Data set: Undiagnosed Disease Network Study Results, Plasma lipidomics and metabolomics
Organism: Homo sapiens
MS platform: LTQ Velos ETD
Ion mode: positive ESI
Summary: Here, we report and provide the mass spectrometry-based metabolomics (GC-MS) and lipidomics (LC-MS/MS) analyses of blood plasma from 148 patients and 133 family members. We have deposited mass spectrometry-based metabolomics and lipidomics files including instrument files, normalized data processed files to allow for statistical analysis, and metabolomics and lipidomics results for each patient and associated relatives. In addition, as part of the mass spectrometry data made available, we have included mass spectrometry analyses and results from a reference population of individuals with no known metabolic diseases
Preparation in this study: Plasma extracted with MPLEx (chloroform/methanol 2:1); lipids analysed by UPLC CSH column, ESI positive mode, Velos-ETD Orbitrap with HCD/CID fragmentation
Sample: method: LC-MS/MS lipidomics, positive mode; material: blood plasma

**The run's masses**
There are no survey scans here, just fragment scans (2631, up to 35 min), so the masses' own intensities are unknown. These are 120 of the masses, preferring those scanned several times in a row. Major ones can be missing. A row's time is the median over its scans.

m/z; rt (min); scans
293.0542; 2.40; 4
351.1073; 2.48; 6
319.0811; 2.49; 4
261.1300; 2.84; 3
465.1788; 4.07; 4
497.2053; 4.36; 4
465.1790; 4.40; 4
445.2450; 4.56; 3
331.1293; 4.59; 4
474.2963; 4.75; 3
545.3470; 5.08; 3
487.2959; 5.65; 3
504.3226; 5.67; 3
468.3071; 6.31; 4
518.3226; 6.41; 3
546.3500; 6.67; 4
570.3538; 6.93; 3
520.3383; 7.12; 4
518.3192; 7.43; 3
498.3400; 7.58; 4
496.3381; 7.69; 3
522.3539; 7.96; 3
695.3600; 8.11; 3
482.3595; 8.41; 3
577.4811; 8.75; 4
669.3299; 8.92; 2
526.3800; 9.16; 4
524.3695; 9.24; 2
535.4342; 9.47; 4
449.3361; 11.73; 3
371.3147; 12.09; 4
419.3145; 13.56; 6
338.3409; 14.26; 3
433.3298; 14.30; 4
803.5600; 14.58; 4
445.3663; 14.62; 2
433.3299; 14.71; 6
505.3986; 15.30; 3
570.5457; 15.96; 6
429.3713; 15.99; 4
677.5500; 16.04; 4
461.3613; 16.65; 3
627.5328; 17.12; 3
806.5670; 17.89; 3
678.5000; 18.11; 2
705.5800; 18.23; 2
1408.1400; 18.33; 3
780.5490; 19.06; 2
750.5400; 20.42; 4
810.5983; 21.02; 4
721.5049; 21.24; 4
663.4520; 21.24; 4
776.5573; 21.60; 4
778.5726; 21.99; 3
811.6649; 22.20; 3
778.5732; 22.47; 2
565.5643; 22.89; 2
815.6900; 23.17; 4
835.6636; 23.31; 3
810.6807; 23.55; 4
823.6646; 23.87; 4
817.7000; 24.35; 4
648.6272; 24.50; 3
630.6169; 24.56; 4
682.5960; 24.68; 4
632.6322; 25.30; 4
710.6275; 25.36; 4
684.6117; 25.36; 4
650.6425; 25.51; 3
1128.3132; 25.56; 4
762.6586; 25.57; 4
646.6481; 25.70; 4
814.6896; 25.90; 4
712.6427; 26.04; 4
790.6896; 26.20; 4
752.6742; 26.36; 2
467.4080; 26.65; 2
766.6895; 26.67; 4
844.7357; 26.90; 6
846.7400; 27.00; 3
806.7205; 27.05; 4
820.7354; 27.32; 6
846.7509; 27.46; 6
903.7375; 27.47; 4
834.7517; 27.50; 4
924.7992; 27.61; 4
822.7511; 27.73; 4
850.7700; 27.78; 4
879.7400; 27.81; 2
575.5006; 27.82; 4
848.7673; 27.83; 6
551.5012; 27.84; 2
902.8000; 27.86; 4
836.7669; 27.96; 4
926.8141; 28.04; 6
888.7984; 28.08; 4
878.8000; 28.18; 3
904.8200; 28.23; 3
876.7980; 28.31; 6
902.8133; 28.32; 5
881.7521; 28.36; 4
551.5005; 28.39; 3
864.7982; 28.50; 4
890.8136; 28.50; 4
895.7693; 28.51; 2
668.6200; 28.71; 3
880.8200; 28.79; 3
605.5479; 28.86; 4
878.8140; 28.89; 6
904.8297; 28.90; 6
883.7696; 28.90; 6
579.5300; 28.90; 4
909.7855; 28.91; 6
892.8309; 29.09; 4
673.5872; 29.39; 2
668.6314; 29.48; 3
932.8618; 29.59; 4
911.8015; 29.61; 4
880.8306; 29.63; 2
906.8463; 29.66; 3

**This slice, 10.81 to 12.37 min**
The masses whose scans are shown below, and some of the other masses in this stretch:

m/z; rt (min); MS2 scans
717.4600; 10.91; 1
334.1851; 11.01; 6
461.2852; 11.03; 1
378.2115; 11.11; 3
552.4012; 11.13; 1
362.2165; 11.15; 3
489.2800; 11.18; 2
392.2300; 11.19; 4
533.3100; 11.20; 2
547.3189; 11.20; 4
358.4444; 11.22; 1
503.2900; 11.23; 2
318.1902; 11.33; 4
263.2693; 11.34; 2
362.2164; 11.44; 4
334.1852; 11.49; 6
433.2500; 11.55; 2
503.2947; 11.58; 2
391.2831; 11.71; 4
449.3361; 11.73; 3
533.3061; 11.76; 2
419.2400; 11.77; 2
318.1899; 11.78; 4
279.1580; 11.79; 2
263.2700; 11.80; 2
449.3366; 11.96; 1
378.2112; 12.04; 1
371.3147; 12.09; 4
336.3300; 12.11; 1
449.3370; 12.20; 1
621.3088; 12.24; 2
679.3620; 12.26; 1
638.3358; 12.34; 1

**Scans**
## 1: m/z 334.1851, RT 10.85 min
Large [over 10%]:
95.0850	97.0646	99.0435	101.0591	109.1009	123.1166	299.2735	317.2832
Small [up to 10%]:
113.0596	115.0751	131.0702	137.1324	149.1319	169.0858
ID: Ion formula probably C15H28NO7+. The call may need more than this one scan.

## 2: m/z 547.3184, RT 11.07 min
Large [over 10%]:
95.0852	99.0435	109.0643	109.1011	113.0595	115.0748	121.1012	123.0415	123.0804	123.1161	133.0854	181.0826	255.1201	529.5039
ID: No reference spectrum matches. No formula scored well. Small ions: 133.0854 C6H13O3+, 123.1161 C9H15+, 123.0804 C8H11O+, 121.1012 C9H13+, 113.0595 C6H9O2+, 109.1011 C8H13+, 109.0643 C7H9O+, 95.0852 C7H11+. Possible markers: 133.0854 (polyethylene glycol unit).

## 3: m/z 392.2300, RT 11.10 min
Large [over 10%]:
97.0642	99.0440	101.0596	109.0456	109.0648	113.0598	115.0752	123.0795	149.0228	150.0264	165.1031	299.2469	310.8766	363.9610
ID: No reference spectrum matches. No formula scored well. Small ions: 115.0752 C6H11O2+, 113.0598 C6H9O2+, 109.0648 C7H9O+, 101.0596 C5H9O2+, 99.0440 C5H7O2+.

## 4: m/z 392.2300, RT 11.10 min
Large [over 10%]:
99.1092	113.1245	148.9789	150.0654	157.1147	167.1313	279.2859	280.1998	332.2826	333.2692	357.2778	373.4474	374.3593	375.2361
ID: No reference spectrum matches. No formula scored well.

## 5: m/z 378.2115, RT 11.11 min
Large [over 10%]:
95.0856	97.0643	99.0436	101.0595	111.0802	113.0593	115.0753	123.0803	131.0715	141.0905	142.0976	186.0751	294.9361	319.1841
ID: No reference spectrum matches. Ranked ion formulas (unconfirmed): C17H32NO8+, score 0.65. Top candidate: [M+NH4]+ of C17H28O8. If C17H32NO8+: assigned product ions: 186.0751 C8H12NO4+, 141.0905 C8H13O2+, 123.0803 C8H11O+, 115.0753 C6H11O2+, 113.0593 C6H9O2+, 111.0802 C7H11O+, 101.0595 C5H9O2+, 99.0436 C5H7O2+, 97.0643 C6H9O+, 95.0856 C7H11+.

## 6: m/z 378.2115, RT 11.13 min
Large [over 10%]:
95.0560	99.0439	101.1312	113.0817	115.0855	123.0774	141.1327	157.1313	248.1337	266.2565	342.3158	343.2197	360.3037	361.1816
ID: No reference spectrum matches. No formula scored well. Small ions: 113.0817 C4H9N4+, 99.0439 C5H7O2+.

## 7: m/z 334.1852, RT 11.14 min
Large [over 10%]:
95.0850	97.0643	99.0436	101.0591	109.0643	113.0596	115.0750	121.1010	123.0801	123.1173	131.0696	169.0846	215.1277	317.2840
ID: Ion formula probably C15H28NO7+. The call may need more than this one scan.
Assigned peaks:
  95.0850 C7H11+
  97.0643 C6H9O+
  99.0436 C5H7O2+
  101.0591 C5H9O2+
  109.0643 C7H9O+
  113.0596 C6H9O2+
  115.0750 C6H11O2+
  121.1010 C9H13+
  123.0801 C8H11O+
  123.1173 C9H15+
  131.0696 C6H11O3+
  169.0846 C9H13O3+
  215.1277 C11H19O4+

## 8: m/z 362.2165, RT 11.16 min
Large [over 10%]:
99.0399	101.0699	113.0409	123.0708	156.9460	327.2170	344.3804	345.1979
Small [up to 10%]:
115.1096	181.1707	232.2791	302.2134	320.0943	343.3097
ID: The ion is C17H32NO7+. This scan alone may not settle the call. Some main peaks are unassigned, so the spectrum may be mixed.

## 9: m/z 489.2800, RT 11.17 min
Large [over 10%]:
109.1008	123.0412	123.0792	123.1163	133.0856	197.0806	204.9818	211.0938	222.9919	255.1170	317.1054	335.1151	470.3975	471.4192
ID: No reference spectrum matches. No formula scored well. Small ions: 133.0856 C6H13O3+, 123.1163 C9H15+, 109.1008 C8H13+. Possible markers: 133.0856 (polyethylene glycol unit).

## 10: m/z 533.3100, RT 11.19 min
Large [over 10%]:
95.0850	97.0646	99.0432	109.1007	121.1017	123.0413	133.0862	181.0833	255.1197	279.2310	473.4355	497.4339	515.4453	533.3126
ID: Ion formula probably C30H45O8+. The call may need more than this one scan.

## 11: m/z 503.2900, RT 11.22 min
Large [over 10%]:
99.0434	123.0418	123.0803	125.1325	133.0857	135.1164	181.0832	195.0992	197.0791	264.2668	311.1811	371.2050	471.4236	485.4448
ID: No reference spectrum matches. No formula scored well. Small ions: 135.1164 C10H15+, 133.0857 C6H13O3+, 125.1325 C9H17+, 123.0803 C8H11O+. Possible markers: 133.0857 (polyethylene glycol unit).

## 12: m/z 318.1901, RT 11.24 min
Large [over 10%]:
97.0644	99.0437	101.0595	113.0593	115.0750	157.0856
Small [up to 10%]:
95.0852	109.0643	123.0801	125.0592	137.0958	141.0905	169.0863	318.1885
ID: Likely formula C15H24O6 ([M+NH4]+, ion C15H28NO6+).
Assigned peaks:
  95.0852 C7H11+
  97.0644 C6H9O+
  99.0437 C5H7O2+
  101.0595 C5H9O2+
  109.0643 C7H9O+
  113.0593 C6H9O2+
  115.0750 C6H11O2+
  123.0801 C8H11O+
  125.0592 C7H9O2+
  137.0958 C9H13O+
  141.0905 C8H13O2+
  157.0856 C8H13O3+
  169.0863 C9H13O3+
  318.1885 C15H28NO6+ precursor
Candidates for C15H24O6 [M+NH4]+, with the chance of each:
  CC=COC1C(C2COC(C)(C)O2)OC2OC(C)(C)OC21 0.11
  none of these 0.89

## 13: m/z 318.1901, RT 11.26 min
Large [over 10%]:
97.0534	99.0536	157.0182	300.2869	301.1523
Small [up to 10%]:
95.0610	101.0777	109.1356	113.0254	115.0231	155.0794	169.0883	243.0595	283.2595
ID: The ion is C15H28NO6+. This scan alone may not settle the call.

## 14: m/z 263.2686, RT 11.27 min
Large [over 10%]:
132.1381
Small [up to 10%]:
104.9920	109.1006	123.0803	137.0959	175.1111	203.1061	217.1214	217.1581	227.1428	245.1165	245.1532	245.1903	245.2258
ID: Ion formula probably C14H35N2O2+.
Assigned peaks:
  132.1381 C7H18NO+

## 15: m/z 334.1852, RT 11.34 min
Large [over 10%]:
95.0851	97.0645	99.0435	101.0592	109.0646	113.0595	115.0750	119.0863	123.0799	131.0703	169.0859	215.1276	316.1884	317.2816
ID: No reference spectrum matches. Ranked ion formulas (unconfirmed): C15H28NO7+, score 0.45. Small ions: 169.0859 C9H13O3+, 131.0703 C6H11O3+, 123.0799 C8H11O+, 115.0750 C6H11O2+, 113.0595 C6H9O2+, 109.0646 C7H9O+, 101.0592 C5H9O2+, 99.0435 C5H7O2+, 97.0645 C6H9O+, 95.0851 C7H11+.

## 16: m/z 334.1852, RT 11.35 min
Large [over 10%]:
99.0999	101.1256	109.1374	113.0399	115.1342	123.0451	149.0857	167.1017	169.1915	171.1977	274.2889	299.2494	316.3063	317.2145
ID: The ion is C15H28NO7+. This scan alone may not settle the call. Some main peaks are unassigned, so the spectrum may be mixed.

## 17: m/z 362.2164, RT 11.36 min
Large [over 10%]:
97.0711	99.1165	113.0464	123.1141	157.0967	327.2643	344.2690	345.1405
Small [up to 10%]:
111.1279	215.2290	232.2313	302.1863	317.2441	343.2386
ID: The ion is C17H32NO7+. This scan alone may not settle the call. Some main peaks are unassigned, so the spectrum may be mixed.

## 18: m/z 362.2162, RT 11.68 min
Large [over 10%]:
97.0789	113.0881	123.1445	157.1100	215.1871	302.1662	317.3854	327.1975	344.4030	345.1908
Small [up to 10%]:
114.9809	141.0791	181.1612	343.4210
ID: The ion is C17H32NO7+. This scan alone may not settle the call.

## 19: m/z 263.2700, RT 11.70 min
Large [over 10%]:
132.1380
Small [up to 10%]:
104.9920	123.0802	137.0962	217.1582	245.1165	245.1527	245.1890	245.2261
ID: Ion formula probably C14H35N2O2+.
Assigned peaks:
  132.1380 C7H18NO+

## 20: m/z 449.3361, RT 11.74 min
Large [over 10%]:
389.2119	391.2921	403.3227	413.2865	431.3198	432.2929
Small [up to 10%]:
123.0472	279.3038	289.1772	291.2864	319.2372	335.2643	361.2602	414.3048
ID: Ion formula probably C26H45N2O4+.

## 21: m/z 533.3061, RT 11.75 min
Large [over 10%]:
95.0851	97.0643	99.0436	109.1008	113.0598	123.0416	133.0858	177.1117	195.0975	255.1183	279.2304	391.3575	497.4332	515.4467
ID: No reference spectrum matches. No formula scored well. Small ions: 133.0858 C6H13O3+, 113.0598 C6H9O2+, 109.1008 C8H13+, 99.0436 C5H7O2+, 97.0643 C6H9O+, 95.0851 C7H11+. Possible markers: 133.0858 (polyethylene glycol unit).

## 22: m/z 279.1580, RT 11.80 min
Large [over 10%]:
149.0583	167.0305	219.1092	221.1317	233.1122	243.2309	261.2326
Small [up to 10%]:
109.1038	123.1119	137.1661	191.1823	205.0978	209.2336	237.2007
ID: The ion is C16H23O4+. This scan alone may not settle the call. Some main peaks are unassigned, so the spectrum may be mixed.

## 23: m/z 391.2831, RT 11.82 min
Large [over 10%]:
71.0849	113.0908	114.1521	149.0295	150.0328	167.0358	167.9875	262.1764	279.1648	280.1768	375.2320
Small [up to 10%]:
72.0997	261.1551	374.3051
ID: Likely formula C24H38O4 ([M+H]+, ion C24H39O4+). Some main peaks are unassigned, so the spectrum may be mixed.

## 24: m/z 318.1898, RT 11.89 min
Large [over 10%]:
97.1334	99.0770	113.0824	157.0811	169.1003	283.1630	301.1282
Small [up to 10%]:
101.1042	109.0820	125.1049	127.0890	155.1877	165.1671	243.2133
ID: Ion formula probably C15H28NO6+. This scan alone may not settle the call. Some main peaks are unassigned, so the spectrum may be mixed.

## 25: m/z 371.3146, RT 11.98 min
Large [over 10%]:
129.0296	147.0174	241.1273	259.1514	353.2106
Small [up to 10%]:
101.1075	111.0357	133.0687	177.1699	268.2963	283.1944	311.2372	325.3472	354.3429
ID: The ion is C22H43O4+. This scan alone may not settle the call. Some main peaks are unassigned, so the spectrum may be mixed.

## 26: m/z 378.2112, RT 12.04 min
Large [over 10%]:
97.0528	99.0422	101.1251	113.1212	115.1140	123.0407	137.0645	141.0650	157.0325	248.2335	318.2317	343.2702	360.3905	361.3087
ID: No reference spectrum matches. No formula scored well. Small ions: 141.0650 C6H9N2O2+.

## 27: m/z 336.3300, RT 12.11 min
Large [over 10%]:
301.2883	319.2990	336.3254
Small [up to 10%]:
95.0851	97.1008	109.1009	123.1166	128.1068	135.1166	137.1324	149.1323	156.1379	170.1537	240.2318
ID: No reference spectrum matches. No formula scored well. Small ions: 135.1166 C10H15+, 128.1068 C7H14NO+, 123.1166 C9H15+, 109.1009 C8H13+, 97.1008 C7H13+, 95.0851 C7H11+.

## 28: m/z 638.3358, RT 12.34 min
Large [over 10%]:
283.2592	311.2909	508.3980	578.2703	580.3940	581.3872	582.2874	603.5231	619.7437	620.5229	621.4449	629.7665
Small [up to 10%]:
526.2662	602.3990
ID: Ion formula probably C33H54NO7P2+. This ion alone may not settle the call.

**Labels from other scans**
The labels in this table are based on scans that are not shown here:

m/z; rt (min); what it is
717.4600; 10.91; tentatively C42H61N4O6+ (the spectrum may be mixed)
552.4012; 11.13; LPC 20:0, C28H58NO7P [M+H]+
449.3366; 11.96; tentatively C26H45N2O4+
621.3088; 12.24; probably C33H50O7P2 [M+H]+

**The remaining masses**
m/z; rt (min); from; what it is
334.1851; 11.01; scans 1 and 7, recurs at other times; tentatively C15H28NO7+ (perhaps background, or a peak's tail)
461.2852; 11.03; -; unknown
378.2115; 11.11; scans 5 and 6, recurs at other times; unknown (perhaps background, or a peak's tail)
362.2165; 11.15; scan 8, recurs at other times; probably C17H32NO7+ (the spectrum may be mixed) (perhaps background, or a peak's tail)
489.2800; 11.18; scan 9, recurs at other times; unknown (perhaps background, or a peak's tail)
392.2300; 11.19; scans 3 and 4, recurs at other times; unknown (perhaps background, or a peak's tail)
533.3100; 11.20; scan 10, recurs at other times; tentatively C30H45O8+ (perhaps background, or a peak's tail)
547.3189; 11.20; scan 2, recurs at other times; unknown (perhaps background, or a peak's tail)
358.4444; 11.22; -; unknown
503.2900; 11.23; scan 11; unknown
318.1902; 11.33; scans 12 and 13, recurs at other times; probably C15H24O6 [M+NH4]+ (perhaps background, or a peak's tail)
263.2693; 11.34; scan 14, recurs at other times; tentatively C14H35N2O2+ (perhaps background, or a peak's tail)
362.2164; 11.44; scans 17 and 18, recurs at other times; probably C17H32NO7+ (the spectrum may be mixed) (perhaps background, or a peak's tail)
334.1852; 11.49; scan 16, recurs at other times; probably C15H28NO7+ (the spectrum may be mixed) (perhaps background, or a peak's tail)
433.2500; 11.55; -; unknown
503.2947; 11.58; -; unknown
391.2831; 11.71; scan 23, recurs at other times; probably C24H38O4 [M+H]+ (the spectrum may be mixed) (perhaps background, or a peak's tail)
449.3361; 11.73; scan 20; tentatively C26H45N2O4+
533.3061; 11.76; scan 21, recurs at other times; unknown (perhaps background, or a peak's tail)
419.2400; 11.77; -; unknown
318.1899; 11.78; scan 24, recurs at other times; tentatively C15H28NO6+ (the spectrum may be mixed) (perhaps background, or a peak's tail)
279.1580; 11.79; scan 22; probably C16H23O4+ (the spectrum may be mixed)
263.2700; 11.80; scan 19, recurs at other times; tentatively C14H35N2O2+ (perhaps background, or a peak's tail)
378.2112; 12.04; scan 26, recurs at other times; unknown (perhaps background, or a peak's tail)
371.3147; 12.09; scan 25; probably C22H43O4+ (the spectrum may be mixed)
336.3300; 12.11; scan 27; unknown
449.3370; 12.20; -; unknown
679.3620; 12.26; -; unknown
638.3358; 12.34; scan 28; tentatively C33H54NO7P2+